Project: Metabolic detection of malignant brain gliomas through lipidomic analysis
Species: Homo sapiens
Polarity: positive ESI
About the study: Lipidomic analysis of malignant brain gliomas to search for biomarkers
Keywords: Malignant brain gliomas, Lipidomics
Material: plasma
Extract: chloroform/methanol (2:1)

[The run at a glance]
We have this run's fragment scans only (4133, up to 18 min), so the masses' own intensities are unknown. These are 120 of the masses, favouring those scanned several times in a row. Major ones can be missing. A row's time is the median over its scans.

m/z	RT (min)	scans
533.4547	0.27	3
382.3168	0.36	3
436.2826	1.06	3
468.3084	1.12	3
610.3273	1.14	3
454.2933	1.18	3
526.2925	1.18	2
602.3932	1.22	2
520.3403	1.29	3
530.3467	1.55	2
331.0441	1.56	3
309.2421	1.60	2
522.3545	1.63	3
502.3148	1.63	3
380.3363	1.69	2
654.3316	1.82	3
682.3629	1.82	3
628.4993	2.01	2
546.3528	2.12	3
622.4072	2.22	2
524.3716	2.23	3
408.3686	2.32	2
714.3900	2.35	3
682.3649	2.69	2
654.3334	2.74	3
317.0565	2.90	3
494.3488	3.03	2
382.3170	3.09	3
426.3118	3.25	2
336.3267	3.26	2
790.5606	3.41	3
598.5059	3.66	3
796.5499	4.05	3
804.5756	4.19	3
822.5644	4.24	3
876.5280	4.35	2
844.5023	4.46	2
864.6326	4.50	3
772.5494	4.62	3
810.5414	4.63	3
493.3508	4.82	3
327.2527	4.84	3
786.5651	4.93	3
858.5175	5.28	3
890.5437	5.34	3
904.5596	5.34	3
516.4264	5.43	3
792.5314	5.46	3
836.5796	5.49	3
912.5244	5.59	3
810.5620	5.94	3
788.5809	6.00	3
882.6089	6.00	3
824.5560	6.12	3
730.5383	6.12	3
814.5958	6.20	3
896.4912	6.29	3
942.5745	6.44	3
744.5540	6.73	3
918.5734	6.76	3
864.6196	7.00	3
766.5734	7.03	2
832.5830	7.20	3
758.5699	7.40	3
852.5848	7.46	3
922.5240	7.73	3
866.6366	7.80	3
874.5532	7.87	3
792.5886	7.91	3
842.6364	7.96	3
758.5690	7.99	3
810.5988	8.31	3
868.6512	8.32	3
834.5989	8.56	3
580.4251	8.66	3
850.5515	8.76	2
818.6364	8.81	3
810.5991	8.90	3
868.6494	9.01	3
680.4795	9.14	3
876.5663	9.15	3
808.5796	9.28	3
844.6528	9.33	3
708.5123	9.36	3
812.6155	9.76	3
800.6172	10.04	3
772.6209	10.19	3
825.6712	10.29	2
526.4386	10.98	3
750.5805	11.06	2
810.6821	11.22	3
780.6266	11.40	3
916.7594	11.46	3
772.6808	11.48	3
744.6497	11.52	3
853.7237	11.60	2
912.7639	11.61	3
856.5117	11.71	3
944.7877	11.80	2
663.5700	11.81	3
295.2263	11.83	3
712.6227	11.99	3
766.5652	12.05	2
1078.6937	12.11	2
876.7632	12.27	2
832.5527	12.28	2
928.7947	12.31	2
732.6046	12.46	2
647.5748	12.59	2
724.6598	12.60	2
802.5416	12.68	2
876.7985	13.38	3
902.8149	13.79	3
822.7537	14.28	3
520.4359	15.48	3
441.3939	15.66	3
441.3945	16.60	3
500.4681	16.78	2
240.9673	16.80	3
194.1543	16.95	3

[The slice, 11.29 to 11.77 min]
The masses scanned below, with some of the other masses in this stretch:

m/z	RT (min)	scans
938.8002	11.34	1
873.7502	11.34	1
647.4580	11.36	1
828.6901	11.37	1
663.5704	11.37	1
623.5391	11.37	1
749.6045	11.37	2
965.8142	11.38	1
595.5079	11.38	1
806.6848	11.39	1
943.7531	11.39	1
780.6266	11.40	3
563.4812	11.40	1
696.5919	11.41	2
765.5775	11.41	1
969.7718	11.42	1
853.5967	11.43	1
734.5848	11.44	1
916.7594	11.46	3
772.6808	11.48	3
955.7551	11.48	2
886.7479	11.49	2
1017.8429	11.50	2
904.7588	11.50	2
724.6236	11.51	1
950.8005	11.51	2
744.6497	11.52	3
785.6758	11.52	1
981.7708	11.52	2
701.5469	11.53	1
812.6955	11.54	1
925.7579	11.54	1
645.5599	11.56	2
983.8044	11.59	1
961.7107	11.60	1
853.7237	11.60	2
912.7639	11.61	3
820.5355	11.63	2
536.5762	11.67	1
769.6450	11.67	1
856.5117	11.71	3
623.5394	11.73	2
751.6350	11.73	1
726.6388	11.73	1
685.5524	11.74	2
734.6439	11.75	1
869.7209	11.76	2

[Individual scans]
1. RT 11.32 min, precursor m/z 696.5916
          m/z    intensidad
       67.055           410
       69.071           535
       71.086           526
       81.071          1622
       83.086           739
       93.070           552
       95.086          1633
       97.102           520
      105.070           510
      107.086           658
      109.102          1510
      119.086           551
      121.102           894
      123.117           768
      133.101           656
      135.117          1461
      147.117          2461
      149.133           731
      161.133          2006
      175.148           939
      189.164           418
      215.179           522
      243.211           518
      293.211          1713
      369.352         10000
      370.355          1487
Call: Likely formula C45H74O4 ([M+NH4]+, ion C45H78NO4+). Class: Steroids and steroid derivatives.
Fragment ions:
  67.055: C5H7+
  69.071: C5H9+
  71.086: C5H11+
  81.071: C6H9+
  83.086: C6H11+
  93.070: C7H9+
  95.086: C7H11+
  97.102: C7H13+
  105.070: C8H9+
  107.086: C8H11+
  109.102: C8H13+
  119.086: C9H11+
  121.102: C9H13+
  123.117: C9H15+
  133.101: C10H13+
  135.117: C10H15+
  147.117: C11H15+
  149.133: C11H17+
  161.133: C12H17+
  175.148: C13H19+
  189.164: C14H21+
  215.179: C16H23+
  243.211: C18H27+
  293.211: C18H29O3+
  369.352: C27H45+

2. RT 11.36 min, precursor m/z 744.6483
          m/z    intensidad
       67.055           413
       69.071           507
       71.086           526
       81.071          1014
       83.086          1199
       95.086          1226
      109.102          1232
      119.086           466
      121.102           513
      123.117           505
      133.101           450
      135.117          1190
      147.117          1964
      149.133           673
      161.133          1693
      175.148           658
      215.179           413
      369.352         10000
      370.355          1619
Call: Likely formula C47H82O5 ([M+NH4]+, ion C47H86NO5+).
Fragment ions:
  67.055: C5H7+
  69.071: C5H9+
  71.086: C5H11+
  81.071: C6H9+
  83.086: C6H11+
  95.086: C7H11+
  109.102: C8H13+
  119.086: C9H11+
  121.102: C9H13+
  123.117: C9H15+
  133.101: C10H13+
  135.117: C10H15+
  147.117: C11H15+
  149.133: C11H17+
  161.133: C12H17+
  175.148: C13H19+
  215.179: C16H23+
  369.352: C27H45+

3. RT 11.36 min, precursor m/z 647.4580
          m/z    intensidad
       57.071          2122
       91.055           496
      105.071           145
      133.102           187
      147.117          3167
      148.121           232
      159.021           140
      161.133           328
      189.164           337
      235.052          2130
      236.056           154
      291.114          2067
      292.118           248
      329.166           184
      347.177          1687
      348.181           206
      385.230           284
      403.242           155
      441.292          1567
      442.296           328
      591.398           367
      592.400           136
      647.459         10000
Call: [M+H]+ of C42H63O3P; best candidate, uncertain: Irgafos 168, CC(C)(C)c1ccc(OP(Oc2ccc(C(C)(C)C)cc2C(C)(C)C)Oc2ccc(C(C)(C)C)cc2C(C)(C)C)c(C(C)(C)C)c1. Class: Benzene and substituted derivatives.
Possible structures for C42H63O3P [M+H]+ (probability):
  Irgafos 168, CC(C)(C)c1ccc(OP(Oc2ccc(C(C)(C)C)cc2C(C)(C)C)Oc2ccc(C(C)(C)C)cc2C(C)(C)C)c(C(C)(C)C)c1, p=50%
  tris(3,5-ditert-butylphenyl) phosphite, CC(C)(C)c1cc(OP(Oc2cc(C(C)(C)C)cc(C(C)(C)C)c2)Oc2cc(C(C)(C)C)cc(C(C)(C)C)c2)cc(C(C)(C)C)c1, p=7%
  other, p=43%
Fragment ions:
  57.071: C4H9+
  91.055: C7H7+
  105.071: C8H9+
  133.102: C10H13+
  147.117: C11H15+
  159.021: C6H8O3P+
  161.133: C12H17+
  189.164: C14H21+
  235.052: C12H12O3P+
  291.114: C16H20O3P+
  347.177: C20H28O3P+
  403.242: C24H36O3P+
  591.398: C38H56O3P+ (C4H8 lost)
  647.459: C42H64O3P+ (precursor)

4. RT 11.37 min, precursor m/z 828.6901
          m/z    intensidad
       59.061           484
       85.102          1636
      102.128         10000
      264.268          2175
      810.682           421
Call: Likely formula C48H93NO9 ([M+H]+, ion C48H94NO9+).
Fragment ions:
  85.102: C6H13+
  102.128: C6H16N+
  264.268: C18H34N+
  810.682: C48H92NO8+ (H2O lost)

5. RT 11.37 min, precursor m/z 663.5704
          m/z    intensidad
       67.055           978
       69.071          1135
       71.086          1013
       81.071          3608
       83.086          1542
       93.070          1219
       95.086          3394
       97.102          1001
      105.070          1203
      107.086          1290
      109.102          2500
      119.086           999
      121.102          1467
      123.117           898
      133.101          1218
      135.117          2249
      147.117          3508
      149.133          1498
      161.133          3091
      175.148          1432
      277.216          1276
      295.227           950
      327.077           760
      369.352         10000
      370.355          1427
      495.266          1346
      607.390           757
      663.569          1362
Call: Likely formula C45H74O3 ([M+H]+, ion C45H75O3+). Class: Steroids and steroid derivatives.
Fragment ions:
  67.055: C5H7+
  69.071: C5H9+
  71.086: C5H11+
  81.071: C6H9+
  83.086: C6H11+
  93.070: C7H9+
  95.086: C7H11+
  97.102: C7H13+
  105.070: C8H9+
  107.086: C8H11+
  109.102: C8H13+
  119.086: C9H11+
  121.102: C9H13+
  123.117: C9H15+
  133.101: C10H13+
  135.117: C10H15+
  147.117: C11H15+
  149.133: C11H17+
  161.133: C12H17+
  175.148: C13H19+
  277.216: C18H29O2+
  295.227: C18H31O3+
  369.352: C27H45+
  663.569: C45H75O3+ (precursor)

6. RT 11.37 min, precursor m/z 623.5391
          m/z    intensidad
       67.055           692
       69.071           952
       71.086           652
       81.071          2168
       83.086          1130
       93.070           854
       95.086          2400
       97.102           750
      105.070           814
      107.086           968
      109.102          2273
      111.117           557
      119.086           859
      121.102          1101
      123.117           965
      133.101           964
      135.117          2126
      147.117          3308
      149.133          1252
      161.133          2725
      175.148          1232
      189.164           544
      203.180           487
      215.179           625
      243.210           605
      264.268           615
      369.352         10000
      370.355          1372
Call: A weak lead: CE 15:2;O, C42H70O3, [M+H]+.
Fragment ions:
  67.055: C5H7+
  69.071: C5H9+
  71.086: C5H11+
  81.071: C6H9+
  83.086: C6H11+
  93.070: C7H9+
  95.086: C7H11+
  97.102: C7H13+
  105.070: C8H9+
  107.086: C8H11+
  109.102: C8H13+
  111.117: C8H15+
  119.086: C9H11+
  121.102: C9H13+
  123.117: C9H15+
  133.101: C10H13+
  135.117: C10H15+
  147.117: C11H15+
  149.133: C11H17+
  161.133: C12H17+
  175.148: C13H19+
  189.164: C14H21+
  203.180: C15H23+
  215.179: C16H23+
  243.210: C18H27+
  369.352: C27H45+

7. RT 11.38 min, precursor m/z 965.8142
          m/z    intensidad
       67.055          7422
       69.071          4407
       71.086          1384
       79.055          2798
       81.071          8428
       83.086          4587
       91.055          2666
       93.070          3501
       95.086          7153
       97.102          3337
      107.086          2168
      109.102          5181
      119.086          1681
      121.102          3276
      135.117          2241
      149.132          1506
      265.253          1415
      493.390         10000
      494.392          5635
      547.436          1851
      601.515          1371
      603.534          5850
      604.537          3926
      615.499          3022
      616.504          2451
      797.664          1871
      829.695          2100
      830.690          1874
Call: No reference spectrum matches. No confident formula. Fragments with one fitting formula: 149.132 C11H17+, 135.117 C10H15+, 121.102 C9H13+, 119.086 C9H11+, 109.102 C8H13+, 107.086 C8H11+, 97.102 C7H13+, 95.086 C7H11+, 93.070 C7H9+, 91.055 C7H7+, 83.086 C6H11+, 81.071 C6H9+, 79.055 C6H7+, 71.086 C5H11+, 69.071 C5H9+, 67.055 C5H7+. Often a marker: 91.055 (benzyl or tropylium); isomers are possible.

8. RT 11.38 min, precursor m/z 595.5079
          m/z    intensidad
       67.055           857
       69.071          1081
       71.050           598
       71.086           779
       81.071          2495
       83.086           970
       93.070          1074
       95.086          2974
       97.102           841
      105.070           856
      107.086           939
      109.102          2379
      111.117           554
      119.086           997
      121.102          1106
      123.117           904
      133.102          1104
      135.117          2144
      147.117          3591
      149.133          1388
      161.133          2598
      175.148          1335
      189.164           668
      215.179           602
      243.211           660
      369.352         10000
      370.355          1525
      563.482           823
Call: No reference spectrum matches. Tentative formulas, best first: C40H67O3+ 0.68. If right, neutral C40H66O3, [M+H]+. If C40H67O3+: fragment formulas: 563.482 C39H63O2+, 369.352 C27H45+, 243.211 C18H27+, 215.179 C16H23+, 189.164 C14H21+, 175.148 C13H19+, 161.133 C12H17+, 149.133 C11H17+, 147.117 C11H15+, 135.117 C10H15+, 133.102 C10H13+, 123.117 C9H15+, 121.102 C9H13+, 119.086 C9H11+, 111.117 C8H15+, 109.102 C8H13+, 107.086 C8H11+, 105.070 C8H9+, 97.102 C7H13+, 95.086 C7H11+, 93.070 C7H9+, 83.086 C6H11+, 81.071 C6H9+, 71.086 C5H11+, 71.050 C4H7O+, 69.071 C5H9+, 67.055 C5H7+.

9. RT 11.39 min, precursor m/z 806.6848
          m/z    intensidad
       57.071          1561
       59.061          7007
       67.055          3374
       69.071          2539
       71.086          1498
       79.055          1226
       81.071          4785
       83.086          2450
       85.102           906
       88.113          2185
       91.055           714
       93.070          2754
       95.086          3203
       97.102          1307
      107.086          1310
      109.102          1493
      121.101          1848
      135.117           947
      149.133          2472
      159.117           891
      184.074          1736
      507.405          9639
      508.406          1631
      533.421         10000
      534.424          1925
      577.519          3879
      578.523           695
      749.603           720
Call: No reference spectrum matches. No confident formula. Fragments with one fitting formula: 159.117 C12H15+, 149.133 C11H17+, 135.117 C10H15+, 121.101 C9H13+, 109.102 C8H13+, 107.086 C8H11+, 97.102 C7H13+, 95.086 C7H11+, 93.070 C7H9+, 91.055 C7H7+, 88.113 C5H14N+, 85.102 C6H13+, 83.086 C6H11+, 81.071 C6H9+, 79.055 C6H7+, 71.086 C5H11+, 69.071 C5H9+, 67.055 C5H7+, 59.061 C2H7N2+, 57.071 C4H9+.

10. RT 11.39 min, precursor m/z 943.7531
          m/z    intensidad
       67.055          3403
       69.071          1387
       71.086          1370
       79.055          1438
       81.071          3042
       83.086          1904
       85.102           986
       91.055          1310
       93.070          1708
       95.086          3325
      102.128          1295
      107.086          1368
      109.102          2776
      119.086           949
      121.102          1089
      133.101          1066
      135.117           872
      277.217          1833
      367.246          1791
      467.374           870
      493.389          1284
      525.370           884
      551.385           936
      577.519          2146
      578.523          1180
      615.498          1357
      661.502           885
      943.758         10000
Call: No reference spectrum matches. No confident formula. Fragments with one fitting formula: 135.117 C10H15+, 133.101 C10H13+, 121.102 C9H13+, 119.086 C9H11+, 109.102 C8H13+, 107.086 C8H11+, 102.128 C6H16N+, 95.086 C7H11+, 93.070 C7H9+, 91.055 C7H7+, 85.102 C6H13+, 83.086 C6H11+, 81.071 C6H9+, 79.055 C6H7+, 71.086 C5H11+, 69.071 C5H9+, 67.055 C5H7+. Often a marker: 91.055 (benzyl or tropylium); isomers are possible.

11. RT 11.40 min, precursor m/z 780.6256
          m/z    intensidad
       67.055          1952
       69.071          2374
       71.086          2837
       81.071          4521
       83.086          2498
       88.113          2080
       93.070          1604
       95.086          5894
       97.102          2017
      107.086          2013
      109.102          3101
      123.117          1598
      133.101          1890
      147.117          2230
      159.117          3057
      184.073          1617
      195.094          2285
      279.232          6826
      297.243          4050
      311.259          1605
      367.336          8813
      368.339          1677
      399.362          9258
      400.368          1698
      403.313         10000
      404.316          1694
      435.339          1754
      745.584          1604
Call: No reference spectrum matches. No confident formula. Fragments with one fitting formula: 159.117 C12H15+, 147.117 C11H15+, 133.101 C10H13+, 123.117 C9H15+, 109.102 C8H13+, 107.086 C8H11+, 97.102 C7H13+, 95.086 C7H11+, 93.070 C7H9+, 88.113 C5H14N+, 83.086 C6H11+, 81.071 C6H9+, 71.086 C5H11+, 69.071 C5H9+, 67.055 C5H7+.

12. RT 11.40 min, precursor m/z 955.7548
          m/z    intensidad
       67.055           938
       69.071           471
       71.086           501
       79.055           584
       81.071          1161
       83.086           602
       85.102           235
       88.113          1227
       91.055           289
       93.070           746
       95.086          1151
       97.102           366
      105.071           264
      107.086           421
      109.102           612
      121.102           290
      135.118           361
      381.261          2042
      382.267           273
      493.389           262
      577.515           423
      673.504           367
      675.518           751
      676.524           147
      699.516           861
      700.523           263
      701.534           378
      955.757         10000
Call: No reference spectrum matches. No confident formula. Fragments with one fitting formula: 135.118 C10H15+, 121.102 C9H13+, 109.102 C8H13+, 107.086 C8H11+, 105.071 C8H9+, 97.102 C7H13+, 95.086 C7H11+, 93.070 C7H9+, 91.055 C7H7+, 88.113 C5H14N+, 85.102 C6H13+, 83.086 C6H11+, 81.071 C6H9+, 79.055 C6H7+, 71.086 C5H11+, 69.071 C5H9+, 67.055 C5H7+.

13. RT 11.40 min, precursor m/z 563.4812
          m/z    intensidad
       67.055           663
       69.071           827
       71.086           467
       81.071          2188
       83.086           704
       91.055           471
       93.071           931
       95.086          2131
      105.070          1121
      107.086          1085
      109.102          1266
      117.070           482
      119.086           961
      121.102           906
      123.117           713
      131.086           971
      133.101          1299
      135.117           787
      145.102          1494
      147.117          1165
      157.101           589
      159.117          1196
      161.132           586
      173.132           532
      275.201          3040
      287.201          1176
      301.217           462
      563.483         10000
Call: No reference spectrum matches. Tentative formulas, best first: C39H63O2+ 0.85. If C39H63O2+: peaks explained: 301.217 C20H29O2+, 287.201 C19H27O2+, 275.201 C18H27O2+, 173.132 C13H17+, 161.132 C12H17+, 159.117 C12H15+, 157.101 C12H13+, 147.117 C11H15+, 145.102 C11H13+, 135.117 C10H15+, 133.101 C10H13+, 131.086 C10H11+, 123.117 C9H15+, 121.102 C9H13+, 119.086 C9H11+, 117.070 C9H9+, 109.102 C8H13+, 107.086 C8H11+, 105.070 C8H9+, 95.086 C7H11+, 93.071 C7H9+, 91.055 C7H7+, 83.086 C6H11+, 81.071 C6H9+, 71.086 C5H11+, 69.071 C5H9+, 67.055 C5H7+.

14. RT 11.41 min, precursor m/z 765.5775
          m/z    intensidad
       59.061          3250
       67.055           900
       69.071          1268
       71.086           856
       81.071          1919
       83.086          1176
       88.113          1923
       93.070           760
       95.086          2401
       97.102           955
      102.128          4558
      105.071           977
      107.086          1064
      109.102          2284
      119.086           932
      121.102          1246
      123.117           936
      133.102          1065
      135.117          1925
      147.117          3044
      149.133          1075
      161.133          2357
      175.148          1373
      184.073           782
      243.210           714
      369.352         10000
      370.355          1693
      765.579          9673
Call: Tentative composition C47H82KO5+. This ion alone may not settle the call.
Fragment ions:
  67.055: C5H7+
  69.071: C5H9+
  71.086: C5H11+
  81.071: C6H9+
  83.086: C6H11+
  93.070: C7H9+
  95.086: C7H11+
  97.102: C7H13+
  105.071: C8H9+
  107.086: C8H11+
  109.102: C8H13+
  119.086: C9H11+
  121.102: C9H13+
  123.117: C9H15+
  133.102: C10H13+
  135.117: C10H15+
  147.117: C11H15+
  149.133: C11H17+
  161.133: C12H17+
  175.148: C13H19+
  243.210: C18H27+
  369.352: C27H45+
  765.579: C47H82KO5+ (precursor)

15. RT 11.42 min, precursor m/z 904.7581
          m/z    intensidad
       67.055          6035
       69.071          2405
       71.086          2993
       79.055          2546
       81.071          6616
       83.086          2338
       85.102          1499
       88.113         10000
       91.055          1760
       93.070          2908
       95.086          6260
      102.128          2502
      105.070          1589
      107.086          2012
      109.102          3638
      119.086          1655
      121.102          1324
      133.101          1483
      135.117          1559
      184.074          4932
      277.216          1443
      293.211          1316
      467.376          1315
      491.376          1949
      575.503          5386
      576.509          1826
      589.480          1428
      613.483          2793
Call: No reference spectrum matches. No confident formula. Fragments with one fitting formula: 135.117 C10H15+, 133.101 C10H13+, 121.102 C9H13+, 119.086 C9H11+, 109.102 C8H13+, 107.086 C8H11+, 105.070 C8H9+, 102.128 C6H16N+, 95.086 C7H11+, 93.070 C7H9+, 91.055 C7H7+, 88.113 C5H14N+, 85.102 C6H13+, 83.086 C6H11+, 81.071 C6H9+, 79.055 C6H7+, 71.086 C5H11+, 69.071 C5H9+, 67.055 C5H7+. Often a marker: 91.055 (benzyl or tropylium); isomers are possible.

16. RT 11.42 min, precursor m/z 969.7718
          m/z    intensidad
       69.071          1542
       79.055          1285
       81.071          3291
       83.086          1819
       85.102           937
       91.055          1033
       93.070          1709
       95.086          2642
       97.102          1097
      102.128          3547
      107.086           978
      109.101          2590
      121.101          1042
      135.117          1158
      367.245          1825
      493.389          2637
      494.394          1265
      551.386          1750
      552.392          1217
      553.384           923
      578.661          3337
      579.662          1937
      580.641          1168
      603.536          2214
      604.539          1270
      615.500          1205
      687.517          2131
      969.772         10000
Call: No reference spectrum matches. No confident formula. Fragments with one fitting formula: 135.117 C10H15+, 121.101 C9H13+, 109.101 C8H13+, 107.086 C8H11+, 102.128 C6H16N+, 97.102 C7H13+, 95.086 C7H11+, 93.070 C7H9+, 91.055 C7H7+, 85.102 C6H13+, 83.086 C6H11+, 81.071 C6H9+, 79.055 C6H7+, 69.071 C5H9+. Often a marker: 91.055 (benzyl or tropylium); isomers are possible.

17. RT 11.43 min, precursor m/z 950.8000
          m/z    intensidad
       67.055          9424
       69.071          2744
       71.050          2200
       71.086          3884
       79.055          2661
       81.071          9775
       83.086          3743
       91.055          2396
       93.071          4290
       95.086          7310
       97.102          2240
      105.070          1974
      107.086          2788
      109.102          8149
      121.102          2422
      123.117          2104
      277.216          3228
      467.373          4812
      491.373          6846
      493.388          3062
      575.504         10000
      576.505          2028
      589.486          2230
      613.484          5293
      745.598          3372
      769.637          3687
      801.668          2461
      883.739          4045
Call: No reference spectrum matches. No confident formula. Fragments with one fitting formula: 123.117 C9H15+, 121.102 C9H13+, 109.102 C8H13+, 107.086 C8H11+, 105.070 C8H9+, 97.102 C7H13+, 95.086 C7H11+, 93.071 C7H9+, 91.055 C7H7+, 83.086 C6H11+, 81.071 C6H9+, 79.055 C6H7+, 71.086 C5H11+, 71.050 C4H7O+, 69.071 C5H9+, 67.055 C5H7+. Often a marker: 91.055 (benzyl or tropylium); isomers are possible.

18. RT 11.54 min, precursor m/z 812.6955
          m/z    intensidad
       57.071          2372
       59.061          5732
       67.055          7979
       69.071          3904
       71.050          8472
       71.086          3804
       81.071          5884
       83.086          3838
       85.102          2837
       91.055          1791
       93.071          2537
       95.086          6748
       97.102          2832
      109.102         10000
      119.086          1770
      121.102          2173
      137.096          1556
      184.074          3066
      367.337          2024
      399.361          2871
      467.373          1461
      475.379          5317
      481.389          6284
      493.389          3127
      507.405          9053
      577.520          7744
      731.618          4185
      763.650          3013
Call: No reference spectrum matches. No confident formula. Fragments with one fitting formula: 121.102 C9H13+, 119.086 C9H11+, 109.102 C8H13+, 97.102 C7H13+, 95.086 C7H11+, 93.071 C7H9+, 91.055 C7H7+, 85.102 C6H13+, 83.086 C6H11+, 81.071 C6H9+, 71.086 C5H11+, 71.050 C4H7O+, 69.071 C5H9+, 67.055 C5H7+, 59.061 C2H7N2+, 57.071 C4H9+. Often a marker: 91.055 (benzyl or tropylium); isomers are possible.

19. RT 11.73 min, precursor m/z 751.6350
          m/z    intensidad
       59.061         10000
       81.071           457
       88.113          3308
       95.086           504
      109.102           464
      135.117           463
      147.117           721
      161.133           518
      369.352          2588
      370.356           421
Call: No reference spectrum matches. No confident formula. Fragments with one fitting formula: 161.133 C12H17+, 147.117 C11H15+, 95.086 C7H11+, 88.113 C5H14N+, 59.061 C2H7N2+.

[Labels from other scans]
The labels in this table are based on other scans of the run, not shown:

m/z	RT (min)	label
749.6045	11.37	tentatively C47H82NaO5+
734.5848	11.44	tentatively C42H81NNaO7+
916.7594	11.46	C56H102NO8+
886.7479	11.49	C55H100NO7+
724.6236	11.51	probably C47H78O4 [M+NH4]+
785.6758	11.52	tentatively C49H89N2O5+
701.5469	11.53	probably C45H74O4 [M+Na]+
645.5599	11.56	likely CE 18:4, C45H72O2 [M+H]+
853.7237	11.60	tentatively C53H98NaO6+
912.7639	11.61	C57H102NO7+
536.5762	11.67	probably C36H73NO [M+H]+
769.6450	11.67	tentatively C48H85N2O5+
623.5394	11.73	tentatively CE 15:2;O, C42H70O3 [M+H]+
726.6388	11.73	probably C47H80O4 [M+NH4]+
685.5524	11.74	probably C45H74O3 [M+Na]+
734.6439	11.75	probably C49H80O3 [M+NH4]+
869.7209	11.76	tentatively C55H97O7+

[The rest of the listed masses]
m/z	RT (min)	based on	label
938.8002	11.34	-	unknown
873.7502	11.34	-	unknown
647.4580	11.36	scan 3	tentatively Irgafos 168, C42H63O3P [M+H]+, usually a lab contaminant
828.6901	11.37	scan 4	probably C48H93NO9 [M+H]+
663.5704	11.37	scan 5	probably C45H74O3 [M+H]+
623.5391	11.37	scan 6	tentatively CE 15:2;O, C42H70O3 [M+H]+
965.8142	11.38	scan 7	unknown
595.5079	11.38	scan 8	unknown
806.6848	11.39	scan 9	unknown
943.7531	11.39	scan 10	unknown
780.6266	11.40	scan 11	unknown
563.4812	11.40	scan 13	unknown
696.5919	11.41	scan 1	probably C45H74O4 [M+NH4]+
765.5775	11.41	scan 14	tentatively C47H82KO5+
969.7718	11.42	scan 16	unknown
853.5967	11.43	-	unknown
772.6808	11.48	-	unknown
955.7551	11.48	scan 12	unknown
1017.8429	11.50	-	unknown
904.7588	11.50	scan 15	unknown
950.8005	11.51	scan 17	unknown
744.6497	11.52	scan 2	probably C47H82O5 [M+NH4]+
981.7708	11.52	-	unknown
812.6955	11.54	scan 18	unknown
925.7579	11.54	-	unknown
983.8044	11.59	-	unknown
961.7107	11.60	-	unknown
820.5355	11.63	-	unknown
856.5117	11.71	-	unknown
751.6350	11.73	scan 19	unknown